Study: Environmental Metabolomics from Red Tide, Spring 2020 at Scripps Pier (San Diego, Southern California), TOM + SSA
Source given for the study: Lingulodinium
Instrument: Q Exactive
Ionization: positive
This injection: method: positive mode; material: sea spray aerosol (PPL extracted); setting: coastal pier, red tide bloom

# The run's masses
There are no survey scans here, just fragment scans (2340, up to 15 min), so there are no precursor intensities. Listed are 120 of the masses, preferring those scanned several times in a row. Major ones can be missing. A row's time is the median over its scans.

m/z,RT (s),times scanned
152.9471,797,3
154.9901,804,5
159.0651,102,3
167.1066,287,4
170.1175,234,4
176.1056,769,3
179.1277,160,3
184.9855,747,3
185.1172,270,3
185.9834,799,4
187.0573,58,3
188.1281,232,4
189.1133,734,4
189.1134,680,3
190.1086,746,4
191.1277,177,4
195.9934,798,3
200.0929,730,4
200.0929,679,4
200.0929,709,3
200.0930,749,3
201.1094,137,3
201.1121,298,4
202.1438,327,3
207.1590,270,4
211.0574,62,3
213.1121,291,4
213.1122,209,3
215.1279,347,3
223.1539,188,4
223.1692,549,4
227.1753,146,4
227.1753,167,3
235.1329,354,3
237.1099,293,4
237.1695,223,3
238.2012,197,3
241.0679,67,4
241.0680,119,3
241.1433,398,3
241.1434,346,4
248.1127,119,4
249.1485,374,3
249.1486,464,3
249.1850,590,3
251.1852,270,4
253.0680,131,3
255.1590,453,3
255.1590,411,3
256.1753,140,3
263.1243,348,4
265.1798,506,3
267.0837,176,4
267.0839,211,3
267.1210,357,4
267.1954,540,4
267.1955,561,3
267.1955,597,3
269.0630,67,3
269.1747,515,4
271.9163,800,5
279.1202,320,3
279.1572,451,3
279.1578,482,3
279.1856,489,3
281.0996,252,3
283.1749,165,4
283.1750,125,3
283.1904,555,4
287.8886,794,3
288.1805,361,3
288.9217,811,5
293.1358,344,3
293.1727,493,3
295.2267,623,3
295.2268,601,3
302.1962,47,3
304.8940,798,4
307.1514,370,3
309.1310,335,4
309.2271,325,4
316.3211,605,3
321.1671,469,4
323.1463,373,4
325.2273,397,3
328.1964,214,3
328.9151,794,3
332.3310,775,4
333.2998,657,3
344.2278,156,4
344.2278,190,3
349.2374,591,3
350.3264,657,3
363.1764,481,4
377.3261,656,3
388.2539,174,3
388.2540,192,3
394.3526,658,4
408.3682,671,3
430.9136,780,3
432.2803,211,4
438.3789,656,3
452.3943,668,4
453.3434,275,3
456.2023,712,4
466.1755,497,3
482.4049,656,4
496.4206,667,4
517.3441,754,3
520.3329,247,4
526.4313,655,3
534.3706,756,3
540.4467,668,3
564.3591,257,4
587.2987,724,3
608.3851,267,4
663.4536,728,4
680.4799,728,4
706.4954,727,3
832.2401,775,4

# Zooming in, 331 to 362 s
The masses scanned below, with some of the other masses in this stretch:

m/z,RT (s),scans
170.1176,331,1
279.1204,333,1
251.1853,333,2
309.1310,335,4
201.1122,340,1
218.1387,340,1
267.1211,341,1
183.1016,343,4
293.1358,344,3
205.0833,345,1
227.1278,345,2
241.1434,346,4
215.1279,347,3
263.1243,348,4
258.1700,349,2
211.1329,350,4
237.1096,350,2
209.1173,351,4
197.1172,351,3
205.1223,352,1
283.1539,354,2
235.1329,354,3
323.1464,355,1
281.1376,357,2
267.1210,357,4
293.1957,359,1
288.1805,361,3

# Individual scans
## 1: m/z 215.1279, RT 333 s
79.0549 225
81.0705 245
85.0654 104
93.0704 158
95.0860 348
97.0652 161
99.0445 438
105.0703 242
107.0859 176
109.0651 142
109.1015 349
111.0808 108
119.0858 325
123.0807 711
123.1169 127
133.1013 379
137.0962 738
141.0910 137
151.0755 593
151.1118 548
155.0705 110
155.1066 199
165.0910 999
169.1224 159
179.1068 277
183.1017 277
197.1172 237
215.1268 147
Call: C11H19O4+; most likely C11H18O4 as [M+H]+. No structure assigned. Estimated probability 0.92.
Assigned peaks: 79.0549 = C6H7+; 81.0705 = C6H9+; 85.0654 = C5H9O+; 93.0704 = C7H9+; 95.0860 = C7H11+; 97.0652 = C6H9O+; 99.0445 = C5H7O2+; 105.0703 = C8H9+; 107.0859 = C8H11+; 109.0651 = C7H9O+; 109.1015 = C8H13+; 111.0808 = C7H11O+; 119.0858 = C9H11+; 123.1169 = C9H15+ loss of C2H4O4; 141.0910 = C8H13O2+ loss of C3H6O2; 151.0755 = C9H11O2+; 151.1118 = C10H15O+ loss of CH2O2 + H2O; 155.0705 = C8H11O3+ loss of C3H8O; 155.1066 = C9H15O2+ loss of C2H4O2; 165.0910 = C10H13O2+; 169.1224 = C10H17O2+ loss of CH2O2; 179.1068 = C11H15O2+ loss of 2 H2O; 183.1017 = C10H15O3+ loss of CH4O; 197.1172 = C11H17O3+ loss of H2O; 215.1268 = C11H19O4+ (precursor)

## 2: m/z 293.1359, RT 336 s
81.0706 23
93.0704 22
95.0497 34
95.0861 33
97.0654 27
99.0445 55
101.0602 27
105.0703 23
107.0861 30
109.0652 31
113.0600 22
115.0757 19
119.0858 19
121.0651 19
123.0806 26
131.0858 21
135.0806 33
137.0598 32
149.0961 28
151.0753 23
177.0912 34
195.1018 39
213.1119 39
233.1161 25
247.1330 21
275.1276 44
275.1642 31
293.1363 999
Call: C14H22NaO5+; most likely C14H22O5 as [M+Na]+. No structure assigned. Estimated probability 0.81.
Assigned peaks: 81.0706 = C6H9+; 93.0704 = C7H9+; 95.0497 = C6H7O+; 95.0861 = C7H11+; 97.0654 = C6H9O+; 99.0445 = C5H7O2+; 101.0602 = C5H9O2+; 105.0703 = C8H9+; 107.0861 = C8H11+; 109.0652 = C7H9O+; 113.0600 = C6H9O2+; 115.0757 = C6H11O2+; 119.0858 = C9H11+; 121.0651 = C8H9O+; 131.0858 = C10H11+; 137.0598 = C8H9O2+; 149.0961 = C10H13O+; 151.0753 = C9H11O2+; 177.0912 = C11H13O2+; 195.1018 = C11H15O3+ loss of C3H7NaO2; 213.1119 = C11H17O4+ loss of C3H5NaO; 233.1161 = C12H18NaO3+ loss of C2H4O2; 293.1363 = C14H22NaO5+ (precursor)

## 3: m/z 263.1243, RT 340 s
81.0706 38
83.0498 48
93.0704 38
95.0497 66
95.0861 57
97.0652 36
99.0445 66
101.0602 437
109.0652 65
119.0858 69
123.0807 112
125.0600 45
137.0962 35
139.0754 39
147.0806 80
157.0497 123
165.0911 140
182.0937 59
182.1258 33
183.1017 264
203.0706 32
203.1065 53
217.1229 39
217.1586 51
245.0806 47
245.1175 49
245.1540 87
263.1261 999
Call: Tentative composition C13H20NaO4+. Another ion of the same compound would help confirm this. Estimated probability 0.89.
Assigned peaks: 81.0706 = C6H9+; 83.0498 = C5H7O+; 93.0704 = C7H9+; 95.0497 = C6H7O+; 95.0861 = C7H11+; 97.0652 = C6H9O+; 99.0445 = C5H7O2+; 101.0602 = C5H9O2+; 109.0652 = C7H9O+; 119.0858 = C9H11+; 125.0600 = C7H9O2+; 139.0754 = C8H11O2+; 147.0806 = C10H11O+; 157.0497 = C7H9O4+; 165.0911 = C10H13O2+ loss of C3H7NaO2; 182.0937 = C10H14O3+•; 183.1017 = C10H15O3+ loss of C3H5NaO; 203.1065 = C13H15O2+; 263.1261 = C13H20NaO4+ (precursor)

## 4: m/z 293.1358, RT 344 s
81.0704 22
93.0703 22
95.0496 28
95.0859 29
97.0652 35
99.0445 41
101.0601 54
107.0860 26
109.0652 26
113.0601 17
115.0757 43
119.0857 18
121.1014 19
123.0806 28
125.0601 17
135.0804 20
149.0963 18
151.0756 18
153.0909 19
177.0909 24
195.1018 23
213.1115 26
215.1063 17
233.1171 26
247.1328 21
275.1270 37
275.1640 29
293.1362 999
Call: C14H22NaO5+; most likely C14H22O5 as [M+Na]+. No structure assigned. This scan alone may not settle the call. Estimated probability 0.80.
Assigned peaks: 81.0704 = C6H9+; 93.0703 = C7H9+; 95.0496 = C6H7O+; 95.0859 = C7H11+; 97.0652 = C6H9O+; 99.0445 = C5H7O2+; 101.0601 = C5H9O2+; 107.0860 = C8H11+; 109.0652 = C7H9O+; 113.0601 = C6H9O2+; 115.0757 = C6H11O2+; 119.0857 = C9H11+; 125.0601 = C7H9O2+; 149.0963 = C10H13O+; 151.0756 = C9H11O2+; 153.0909 = C9H13O2+; 177.0909 = C11H13O2+; 195.1018 = C11H15O3+ loss of C3H7NaO2; 215.1063 = C14H15O2+; 233.1171 = C14H17O3+; 275.1270 = C14H20NaO4+ loss of H2O; 293.1362 = C14H22NaO5+ (precursor)

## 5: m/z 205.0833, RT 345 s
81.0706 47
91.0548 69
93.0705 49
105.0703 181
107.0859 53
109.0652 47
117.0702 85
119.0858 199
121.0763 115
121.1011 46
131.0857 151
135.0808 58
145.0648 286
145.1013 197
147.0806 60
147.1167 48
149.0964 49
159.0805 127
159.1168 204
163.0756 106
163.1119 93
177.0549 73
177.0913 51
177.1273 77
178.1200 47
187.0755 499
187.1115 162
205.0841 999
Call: Tentative composition C10H14NaO3+.

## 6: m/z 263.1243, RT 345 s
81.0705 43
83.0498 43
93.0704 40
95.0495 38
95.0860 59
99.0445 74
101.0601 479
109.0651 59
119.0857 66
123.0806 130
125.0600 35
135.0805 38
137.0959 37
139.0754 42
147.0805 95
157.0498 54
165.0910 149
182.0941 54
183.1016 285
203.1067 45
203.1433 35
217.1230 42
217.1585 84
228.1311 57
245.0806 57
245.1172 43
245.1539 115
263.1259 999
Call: Tentative composition C13H20NaO4+. Another ion of the same compound would help confirm this. Estimated probability 0.87.
Assigned peaks: 81.0705 = C6H9+; 83.0498 = C5H7O+; 93.0704 = C7H9+; 95.0495 = C6H7O+; 95.0860 = C7H11+; 99.0445 = C5H7O2+; 101.0601 = C5H9O2+; 109.0651 = C7H9O+; 119.0857 = C9H11+; 125.0600 = C7H9O2+; 139.0754 = C8H11O2+; 147.0805 = C10H11O+; 157.0498 = C7H9O4+; 165.0910 = C10H13O2+ loss of C3H7NaO2; 182.0941 = C10H14O3+•; 183.1016 = C10H15O3+ loss of C3H5NaO; 203.1067 = C13H15O2+; 263.1259 = C13H20NaO4+ (precursor)

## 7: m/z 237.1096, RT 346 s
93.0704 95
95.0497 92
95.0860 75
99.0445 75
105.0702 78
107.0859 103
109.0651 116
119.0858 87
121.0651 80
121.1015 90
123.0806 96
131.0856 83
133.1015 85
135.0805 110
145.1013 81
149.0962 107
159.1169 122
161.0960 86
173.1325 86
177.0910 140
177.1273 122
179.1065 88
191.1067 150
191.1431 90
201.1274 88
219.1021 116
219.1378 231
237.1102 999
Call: This mass peaks at the same time as that of scan 1, and the two masses fit one molecule, C11H18O4, as [M+H]+ there and [M+Na]+ here. That would make the ion C11H18NaO4+.
Assigned peaks: 93.0704 = C7H9+; 95.0497 = C6H7O+; 95.0860 = C7H11+; 99.0445 = C5H7O2+; 105.0702 = C8H9+; 107.0859 = C8H11+; 109.0651 = C7H9O+; 119.0858 = C9H11+; 121.0651 = C8H9O+; 131.0856 = C10H11+; 145.1013 = C11H13+; 149.0962 = C10H13O+; 161.0960 = C11H13O+; 177.0910 = C11H13O2+; 179.1065 = C11H15O2+; 237.1102 = C11H18NaO4+ (precursor)

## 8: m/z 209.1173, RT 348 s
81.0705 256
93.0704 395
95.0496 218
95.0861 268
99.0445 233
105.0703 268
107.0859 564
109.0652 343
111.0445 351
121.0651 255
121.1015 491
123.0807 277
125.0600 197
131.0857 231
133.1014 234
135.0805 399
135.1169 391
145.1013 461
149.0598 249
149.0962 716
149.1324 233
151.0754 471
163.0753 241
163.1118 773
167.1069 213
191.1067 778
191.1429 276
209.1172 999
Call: Ion formula C12H17O3+; adduct and structure open. Estimated probability 0.99.
Assigned peaks: 81.0705 = C6H9+; 93.0704 = C7H9+; 95.0496 = C6H7O+; 95.0861 = C7H11+; 99.0445 = C5H7O2+; 105.0703 = C8H9+; 107.0859 = C8H11+; 109.0652 = C7H9O+; 111.0445 = C6H7O2+ loss of C6H10O; 121.0651 = C8H9O+ loss of C4H8O2; 125.0600 = C7H9O2+ loss of C5H8O; 131.0857 = C10H11+ loss of C2H6O3; 135.1169 = C10H15+ loss of C2H2O3; 145.1013 = C11H13+ loss of CH2O2 + H2O; 149.0598 = C9H9O2+ loss of C3H8O; 149.0962 = C10H13O+ loss of C2H4O2; 151.0754 = C9H11O2+ loss of C3H6O; 163.0753 = C10H11O2+ loss of C2H6O; 163.1118 = C11H15O+ loss of CH2O2; 167.1069 = C10H15O2+ loss of C2H2O; 191.1067 = C12H15O2+ loss of H2O; 209.1172 = C12H17O3+ (precursor)

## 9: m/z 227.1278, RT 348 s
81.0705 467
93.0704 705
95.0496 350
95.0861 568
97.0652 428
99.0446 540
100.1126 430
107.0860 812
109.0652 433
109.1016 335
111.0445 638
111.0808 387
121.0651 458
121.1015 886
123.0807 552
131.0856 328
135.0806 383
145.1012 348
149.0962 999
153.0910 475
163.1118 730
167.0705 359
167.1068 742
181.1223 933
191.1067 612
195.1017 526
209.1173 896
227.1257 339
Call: C12H19O4+; most likely C12H18O4 as [M+H]+. No structure assigned. Estimated probability 0.93.
Assigned peaks: 81.0705 = C6H9+; 93.0704 = C7H9+; 95.0496 = C6H7O+; 95.0861 = C7H11+; 97.0652 = C6H9O+; 99.0446 = C5H7O2+; 107.0860 = C8H11+; 109.0652 = C7H9O+; 109.1016 = C8H13+; 111.0445 = C6H7O2+; 111.0808 = C7H11O+; 121.0651 = C8H9O+; 131.0856 = C10H11+; 145.1012 = C11H13+; 149.0962 = C10H13O+ loss of C2H6O3; 153.0910 = C9H13O2+ loss of C3H6O2; 163.1118 = C11H15O+ loss of CH2O2 + H2O; 167.0705 = C9H11O3+ loss of C3H8O; 167.1068 = C10H15O2+ loss of C2H4O2; 181.1223 = C11H17O2+ loss of CH2O2; 191.1067 = C12H15O2+ loss of 2 H2O; 195.1017 = C11H15O3+ loss of CH4O; 209.1173 = C12H17O3+ loss of H2O; 227.1257 = C12H19O4+ (precursor)

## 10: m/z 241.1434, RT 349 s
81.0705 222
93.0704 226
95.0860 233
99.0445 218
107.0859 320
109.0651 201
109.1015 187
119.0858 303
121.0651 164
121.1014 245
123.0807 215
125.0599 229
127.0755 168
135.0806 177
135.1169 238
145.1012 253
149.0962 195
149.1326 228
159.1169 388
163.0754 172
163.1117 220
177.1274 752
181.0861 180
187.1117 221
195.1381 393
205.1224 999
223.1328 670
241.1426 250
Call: Ion formula C13H21O4+; adduct and structure open. Estimated probability 1.00.
Assigned peaks: 81.0705 = C6H9+; 93.0704 = C7H9+; 95.0860 = C7H11+; 99.0445 = C5H7O2+; 107.0859 = C8H11+; 109.0651 = C7H9O+; 109.1015 = C8H13+; 119.0858 = C9H11+; 121.0651 = C8H9O+; 125.0599 = C7H9O2+; 127.0755 = C7H11O2+; 135.1169 = C10H15+; 145.1012 = C11H13+; 149.0962 = C10H13O+ loss of C3H8O3; 149.1326 = C11H17+ loss of C2H4O4; 159.1169 = C12H15+; 163.0754 = C10H11O2+; 163.1117 = C11H15O+ loss of C2H6O3; 177.1274 = C12H17O+ loss of CH2O2 + H2O; 181.0861 = C10H13O3+ loss of C3H8O; 187.1117 = C13H15O+ loss of 3 H2O; 195.1381 = C12H19O2+ loss of CH2O2; 205.1224 = C13H17O2+ loss of 2 H2O; 223.1328 = C13H19O3+ loss of H2O; 241.1426 = C13H21O4+ (precursor)

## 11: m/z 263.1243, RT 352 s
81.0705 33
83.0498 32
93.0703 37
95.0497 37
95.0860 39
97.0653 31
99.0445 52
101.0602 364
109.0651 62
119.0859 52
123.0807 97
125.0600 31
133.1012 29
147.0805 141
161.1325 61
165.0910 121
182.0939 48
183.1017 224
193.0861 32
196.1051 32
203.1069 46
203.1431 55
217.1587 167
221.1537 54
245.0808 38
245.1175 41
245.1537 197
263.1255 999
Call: Tentative composition C13H20NaO4+. Another ion of the same compound would help confirm this. Estimated probability 0.89.
Assigned peaks: 81.0705 = C6H9+; 83.0498 = C5H7O+; 93.0703 = C7H9+; 95.0497 = C6H7O+; 95.0860 = C7H11+; 97.0653 = C6H9O+; 99.0445 = C5H7O2+; 101.0602 = C5H9O2+; 109.0651 = C7H9O+; 119.0859 = C9H11+; 125.0600 = C7H9O2+; 147.0805 = C10H11O+; 161.1325 = C12H17+; 165.0910 = C10H13O2+ loss of C3H7NaO2; 182.0939 = C10H14O3+•; 183.1017 = C10H15O3+ loss of C3H5NaO; 193.0861 = C11H13O3+; 203.1069 = C13H15O2+; 263.1255 = C13H20NaO4+ (precursor)

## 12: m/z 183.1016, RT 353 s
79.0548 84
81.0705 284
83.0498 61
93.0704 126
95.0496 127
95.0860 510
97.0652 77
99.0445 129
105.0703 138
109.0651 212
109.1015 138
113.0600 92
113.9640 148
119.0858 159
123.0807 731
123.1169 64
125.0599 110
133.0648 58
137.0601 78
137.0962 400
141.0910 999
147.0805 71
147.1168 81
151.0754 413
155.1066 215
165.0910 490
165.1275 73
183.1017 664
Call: Ion formula C10H15O3+; adduct and structure open. Estimated probability 1.00.
Assigned peaks: 79.0548 = C6H7+; 81.0705 = C6H9+; 83.0498 = C5H7O+; 93.0704 = C7H9+ loss of C3H6O3; 95.0496 = C6H7O+ loss of C4H8O2; 95.0860 = C7H11+ loss of C3H4O3; 97.0652 = C6H9O+ loss of C4H6O2; 99.0445 = C5H7O2+ loss of C5H8O; 105.0703 = C8H9+ loss of C2H6O3; 109.0651 = C7H9O+ loss of C3H6O2; 109.1015 = C8H13+ loss of C2H2O3; 113.0600 = C6H9O2+ loss of C4H6O; 119.0858 = C9H11+ loss of CH2O2 + H2O; 125.0599 = C7H9O2+ loss of C3H6O; 133.0648 = C9H9O+; 137.0601 = C8H9O2+ loss of C2H6O; 141.0910 = C8H13O2+ loss of C2H2O; 147.0805 = C10H11O+ loss of 2 H2O; 151.0754 = C9H11O2+ loss of CH4O; 155.1066 = C9H15O2+ loss of CO; 165.0910 = C10H13O2+ loss of H2O; 183.1017 = C10H15O3+ (precursor)

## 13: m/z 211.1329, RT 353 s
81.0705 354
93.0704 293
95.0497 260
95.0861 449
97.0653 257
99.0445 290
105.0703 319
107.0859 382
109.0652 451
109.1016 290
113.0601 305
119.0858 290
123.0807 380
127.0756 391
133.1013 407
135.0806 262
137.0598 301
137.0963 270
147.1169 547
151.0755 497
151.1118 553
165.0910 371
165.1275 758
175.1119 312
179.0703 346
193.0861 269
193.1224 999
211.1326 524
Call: C12H19O3+; most likely C12H18O3 as [M+H]+. No structure assigned. Estimated probability 0.82.
Assigned peaks: 81.0705 = C6H9+; 93.0704 = C7H9+; 95.0497 = C6H7O+; 95.0861 = C7H11+; 97.0653 = C6H9O+; 99.0445 = C5H7O2+; 105.0703 = C8H9+; 107.0859 = C8H11+; 109.0652 = C7H9O+; 109.1016 = C8H13+; 113.0601 = C6H9O2+ loss of C6H10O; 119.0858 = C9H11+ loss of C3H8O3; 127.0756 = C7H11O2+ loss of C5H8O; 137.0598 = C8H9O2+ loss of C4H10O; 147.1169 = C11H15+ loss of CH2O2 + H2O; 151.0755 = C9H11O2+ loss of C3H8O; 151.1118 = C10H15O+ loss of C2H4O2; 165.0910 = C10H13O2+ loss of C2H6O; 165.1275 = C11H17O+ loss of CH2O2; 175.1119 = C12H15O+ loss of 2 H2O; 193.1224 = C12H17O2+ loss of H2O; 211.1326 = C12H19O3+ (precursor)

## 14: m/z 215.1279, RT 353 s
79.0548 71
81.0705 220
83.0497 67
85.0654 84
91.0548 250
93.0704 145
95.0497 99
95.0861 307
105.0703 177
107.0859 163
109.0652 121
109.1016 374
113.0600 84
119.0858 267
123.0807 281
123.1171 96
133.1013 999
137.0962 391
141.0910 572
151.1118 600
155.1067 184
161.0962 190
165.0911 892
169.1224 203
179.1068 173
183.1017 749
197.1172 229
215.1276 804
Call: Ion formula C11H19O4+; adduct and structure open. Estimated probability 1.00.
Assigned peaks: 79.0548 = C6H7+; 81.0705 = C6H9+; 83.0497 = C5H7O+; 85.0654 = C5H9O+; 91.0548 = C7H7+; 93.0704 = C7H9+; 95.0497 = C6H7O+; 95.0861 = C7H11+; 105.0703 = C8H9+; 107.0859 = C8H11+; 109.0652 = C7H9O+; 109.1016 = C8H13+; 113.0600 = C6H9O2+; 119.0858 = C9H11+; 123.1171 = C9H15+ loss of C2H4O4; 141.0910 = C8H13O2+ loss of C3H6O2; 151.1118 = C10H15O+ loss of CH2O2 + H2O; 155.1067 = C9H15O2+ loss of C2H4O2; 161.0962 = C11H13O+ loss of 3 H2O; 165.0911 = C10H13O2+; 169.1224 = C10H17O2+ loss of CH2O2; 179.1068 = C11H15O2+ loss of 2 H2O; 183.1017 = C10H15O3+ loss of CH4O; 197.1172 = C11H17O3+ loss of H2O; 215.1276 = C11H19O4+ (precursor)

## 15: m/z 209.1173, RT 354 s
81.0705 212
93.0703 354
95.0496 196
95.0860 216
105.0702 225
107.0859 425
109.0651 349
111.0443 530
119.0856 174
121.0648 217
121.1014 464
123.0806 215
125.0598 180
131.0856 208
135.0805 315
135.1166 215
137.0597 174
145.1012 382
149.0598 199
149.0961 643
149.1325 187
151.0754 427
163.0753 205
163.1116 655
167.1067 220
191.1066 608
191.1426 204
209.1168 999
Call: Ion formula C12H17O3+; adduct and structure open. Estimated probability 1.00.
Assigned peaks: 81.0705 = C6H9+; 93.0703 = C7H9+; 95.0496 = C6H7O+; 95.0860 = C7H11+; 105.0702 = C8H9+; 107.0859 = C8H11+; 109.0651 = C7H9O+; 111.0443 = C6H7O2+ loss of C6H10O; 119.0856 = C9H11+ loss of C3H6O3; 121.0648 = C8H9O+ loss of C4H8O2; 125.0598 = C7H9O2+ loss of C5H8O; 131.0856 = C10H11+ loss of C2H6O3; 135.1166 = C10H15+ loss of C2H2O3; 137.0597 = C8H9O2+ loss of C4H8O; 145.1012 = C11H13+ loss of CH2O2 + H2O; 149.0598 = C9H9O2+ loss of C3H8O; 149.0961 = C10H13O+ loss of C2H4O2; 151.0754 = C9H11O2+ loss of C3H6O; 163.0753 = C10H11O2+ loss of C2H6O; 163.1116 = C11H15O+ loss of CH2O2; 167.1067 = C10H15O2+ loss of C2H2O; 191.1066 = C12H15O2+ loss of H2O; 209.1168 = C12H17O3+ (precursor)

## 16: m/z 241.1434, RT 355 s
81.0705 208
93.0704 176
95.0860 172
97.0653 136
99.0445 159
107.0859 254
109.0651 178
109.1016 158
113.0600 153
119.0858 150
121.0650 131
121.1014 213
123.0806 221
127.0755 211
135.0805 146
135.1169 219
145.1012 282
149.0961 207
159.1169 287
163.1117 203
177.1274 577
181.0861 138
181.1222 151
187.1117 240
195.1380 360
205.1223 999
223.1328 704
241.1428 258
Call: Ion formula C13H21O4+; adduct and structure open. Estimated probability 1.00.
Assigned peaks: 81.0705 = C6H9+; 93.0704 = C7H9+; 95.0860 = C7H11+; 97.0653 = C6H9O+; 99.0445 = C5H7O2+; 107.0859 = C8H11+; 109.0651 = C7H9O+; 109.1016 = C8H13+; 113.0600 = C6H9O2+; 119.0858 = C9H11+; 121.0650 = C8H9O+; 127.0755 = C7H11O2+; 135.1169 = C10H15+; 145.1012 = C11H13+; 149.0961 = C10H13O+ loss of C3H8O3; 159.1169 = C12H15+; 163.1117 = C11H15O+ loss of C2H6O3; 177.1274 = C12H17O+ loss of CH2O2 + H2O; 181.0861 = C10H13O3+ loss of C3H8O; 181.1222 = C11H17O2+ loss of C2H4O2; 187.1117 = C13H15O+ loss of 3 H2O; 195.1380 = C12H19O2+ loss of CH2O2; 205.1223 = C13H17O2+ loss of 2 H2O; 223.1328 = C13H19O3+ loss of H2O; 241.1428 = C13H21O4+ (precursor)

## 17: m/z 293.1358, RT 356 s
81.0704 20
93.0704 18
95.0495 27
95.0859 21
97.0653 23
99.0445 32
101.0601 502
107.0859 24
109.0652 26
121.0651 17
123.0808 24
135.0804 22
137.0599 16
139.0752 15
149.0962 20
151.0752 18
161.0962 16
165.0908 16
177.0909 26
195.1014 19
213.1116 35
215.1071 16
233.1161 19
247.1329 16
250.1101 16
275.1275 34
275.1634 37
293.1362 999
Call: C14H22NaO5+; most likely C14H22O5 as [M+Na]+. No structure assigned. This scan alone may not settle the call. Estimated probability 0.87.
Assigned peaks: 81.0704 = C6H9+; 95.0495 = C6H7O+; 95.0859 = C7H11+; 97.0653 = C6H9O+; 99.0445 = C5H7O2+; 101.0601 = C5H9O2+; 107.0859 = C8H11+; 109.0652 = C7H9O+; 177.0909 = C11H13O2+; 293.1362 = C14H22NaO5+ (precursor)

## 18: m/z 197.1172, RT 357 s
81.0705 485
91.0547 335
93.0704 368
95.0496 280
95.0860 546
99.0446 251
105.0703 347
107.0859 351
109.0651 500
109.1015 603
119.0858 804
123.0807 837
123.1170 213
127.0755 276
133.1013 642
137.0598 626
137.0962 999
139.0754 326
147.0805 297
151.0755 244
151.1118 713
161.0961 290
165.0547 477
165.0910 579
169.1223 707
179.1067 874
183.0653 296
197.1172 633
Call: Ion formula C11H17O3+; adduct and structure open. Estimated probability 1.00.
Assigned peaks: 81.0705 = C6H9+; 91.0547 = C7H7+; 93.0704 = C7H9+; 95.0496 = C6H7O+; 95.0860 = C7H11+; 99.0446 = C5H7O2+ loss of C6H10O; 105.0703 = C8H9+ loss of C3H8O3; 107.0859 = C8H11+ loss of C3H6O3; 109.0651 = C7H9O+ loss of C4H8O2; 109.1015 = C8H13+ loss of C3H4O3; 119.0858 = C9H11+ loss of C2H6O3; 123.1170 = C9H15+ loss of C2H2O3; 127.0755 = C7H11O2+ loss of C4H6O; 137.0598 = C8H9O2+ loss of C3H8O; 139.0754 = C8H11O2+ loss of C3H6O; 147.0805 = C10H11O+; 151.0755 = C9H11O2+ loss of C2H6O; 151.1118 = C10H15O+ loss of CH2O2; 161.0961 = C11H13O+ loss of 2 H2O; 165.0910 = C10H13O2+ loss of CH4O; 169.1223 = C10H17O2+ loss of CO; 179.1067 = C11H15O2+ loss of H2O; 197.1172 = C11H17O3+ (precursor)

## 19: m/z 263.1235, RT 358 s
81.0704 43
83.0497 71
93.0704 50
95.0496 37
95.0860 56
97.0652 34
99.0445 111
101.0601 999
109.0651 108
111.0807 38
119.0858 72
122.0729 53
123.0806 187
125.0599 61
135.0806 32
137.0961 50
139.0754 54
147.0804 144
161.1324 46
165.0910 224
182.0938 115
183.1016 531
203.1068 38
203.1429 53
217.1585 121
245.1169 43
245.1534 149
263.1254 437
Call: Tentative composition C10H19N2O6+. The call may need more than this one scan. Estimated probability 0.73.
Assigned peaks: 81.0704 = C6H9+; 83.0497 = C5H7O+; 93.0704 = C7H9+; 95.0860 = C7H11+; 99.0445 = C5H7O2+; 101.0601 = C5H9O2+; 109.0651 = C7H9O+; 119.0858 = C9H11+; 125.0599 = C7H9O2+; 139.0754 = C8H11O2+; 263.1254 = C10H19N2O6+ (precursor)

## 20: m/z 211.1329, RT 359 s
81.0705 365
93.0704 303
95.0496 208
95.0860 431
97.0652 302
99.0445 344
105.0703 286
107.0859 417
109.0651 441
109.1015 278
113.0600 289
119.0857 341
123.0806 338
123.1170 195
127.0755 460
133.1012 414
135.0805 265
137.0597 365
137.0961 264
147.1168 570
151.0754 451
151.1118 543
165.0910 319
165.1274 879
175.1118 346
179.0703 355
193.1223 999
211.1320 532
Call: C12H19O3+; most likely C12H18O3 as [M+H]+. No structure assigned. Estimated probability 0.82.
Assigned peaks: 81.0705 = C6H9+; 93.0704 = C7H9+; 95.0496 = C6H7O+; 95.0860 = C7H11+; 97.0652 = C6H9O+; 99.0445 = C5H7O2+; 105.0703 = C8H9+; 107.0859 = C8H11+; 109.0651 = C7H9O+; 109.1015 = C8H13+; 113.0600 = C6H9O2+ loss of C6H10O; 119.0857 = C9H11+ loss of C3H8O3; 123.1170 = C9H15+ loss of C3H4O3; 127.0755 = C7H11O2+ loss of C5H8O; 137.0597 = C8H9O2+ loss of C4H10O; 147.1168 = C11H15+ loss of CH2O2 + H2O; 151.0754 = C9H11O2+ loss of C3H8O; 151.1118 = C10H15O+ loss of C2H4O2; 165.0910 = C10H13O2+ loss of C2H6O; 165.1274 = C11H17O+ loss of CH2O2; 175.1118 = C12H15O+ loss of 2 H2O; 193.1223 = C12H17O2+ loss of H2O; 211.1320 = C12H19O3+ (precursor)

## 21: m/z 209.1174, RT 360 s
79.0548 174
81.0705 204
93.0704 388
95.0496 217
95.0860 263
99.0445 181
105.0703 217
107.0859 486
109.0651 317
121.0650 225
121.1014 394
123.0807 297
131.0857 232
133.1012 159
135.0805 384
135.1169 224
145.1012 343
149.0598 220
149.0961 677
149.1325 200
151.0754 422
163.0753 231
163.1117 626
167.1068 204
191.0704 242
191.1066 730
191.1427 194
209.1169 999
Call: Ion formula C12H17O3+; adduct and structure open. Estimated probability 0.99.
Assigned peaks: 79.0548 = C6H7+; 81.0705 = C6H9+; 93.0704 = C7H9+; 95.0496 = C6H7O+; 95.0860 = C7H11+; 99.0445 = C5H7O2+; 105.0703 = C8H9+; 107.0859 = C8H11+; 109.0651 = C7H9O+; 121.0650 = C8H9O+ loss of C4H8O2; 131.0857 = C10H11+ loss of C2H6O3; 135.1169 = C10H15+ loss of C2H2O3; 145.1012 = C11H13+ loss of CH2O2 + H2O; 149.0598 = C9H9O2+ loss of C3H8O; 149.0961 = C10H13O+ loss of C2H4O2; 151.0754 = C9H11O2+ loss of C3H6O; 163.0753 = C10H11O2+ loss of C2H6O; 163.1117 = C11H15O+ loss of CH2O2; 167.1068 = C10H15O2+ loss of C2H2O; 191.1066 = C12H15O2+ loss of H2O; 209.1169 = C12H17O3+ (precursor)

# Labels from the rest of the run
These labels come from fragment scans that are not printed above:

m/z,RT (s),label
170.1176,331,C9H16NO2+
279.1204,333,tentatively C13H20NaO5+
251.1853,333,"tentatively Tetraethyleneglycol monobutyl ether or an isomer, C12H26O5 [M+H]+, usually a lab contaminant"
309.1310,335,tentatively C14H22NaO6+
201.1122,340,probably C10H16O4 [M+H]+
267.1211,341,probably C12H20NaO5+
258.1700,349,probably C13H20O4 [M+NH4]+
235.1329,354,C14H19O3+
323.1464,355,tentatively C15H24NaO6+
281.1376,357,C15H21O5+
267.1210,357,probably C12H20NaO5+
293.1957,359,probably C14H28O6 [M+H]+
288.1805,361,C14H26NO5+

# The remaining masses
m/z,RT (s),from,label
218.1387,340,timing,probably [M+NH4]+ of the molecule that gives 201.1122 (C10H16O4)
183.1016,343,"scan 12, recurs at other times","C10H15O3+ (perhaps background, or a peak's tail)"
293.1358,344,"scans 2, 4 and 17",probably C14H22O5 [M+Na]+
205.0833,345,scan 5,tentatively C10H14NaO3+
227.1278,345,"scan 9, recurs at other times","probably C12H18O4 [M+H]+ (perhaps background, or a peak's tail)"
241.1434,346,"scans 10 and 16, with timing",probably [M+H]+ of the molecule that gives 258.1700 (C13H20O4)
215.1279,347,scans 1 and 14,probably C11H18O4 [M+H]+
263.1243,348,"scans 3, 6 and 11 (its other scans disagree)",tentatively C13H20NaO4+
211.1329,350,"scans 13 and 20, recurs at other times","probably C12H18O3 [M+H]+ (perhaps background, or a peak's tail)"
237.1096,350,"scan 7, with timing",probably [M+Na]+ of the molecule that gives 215.1279 (C11H18O4)
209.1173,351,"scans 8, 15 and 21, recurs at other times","C12H17O3+ (perhaps background, or a peak's tail)"
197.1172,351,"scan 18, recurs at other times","C11H17O3+ (perhaps background, or a peak's tail)"
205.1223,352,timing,probably [M+H-2H2O]+ of the molecule that gives 258.1700 (C13H20O4)
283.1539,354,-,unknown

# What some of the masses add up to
- At 340 s, 2 masses probably come from one molecule, C10H16O4: 201.1122 [M+H]+ and 218.1387 [M+NH4]+.
- At 347 s, 2 masses probably come from one molecule, C11H18O4: 215.1279 [M+H]+ and 237.1096 [M+Na]+.
- At 349 s, 3 masses probably come from one molecule, C13H20O4: 258.1700 [M+NH4]+, 241.1434 [M+H]+ and 205.1223 [M+H-2H2O]+.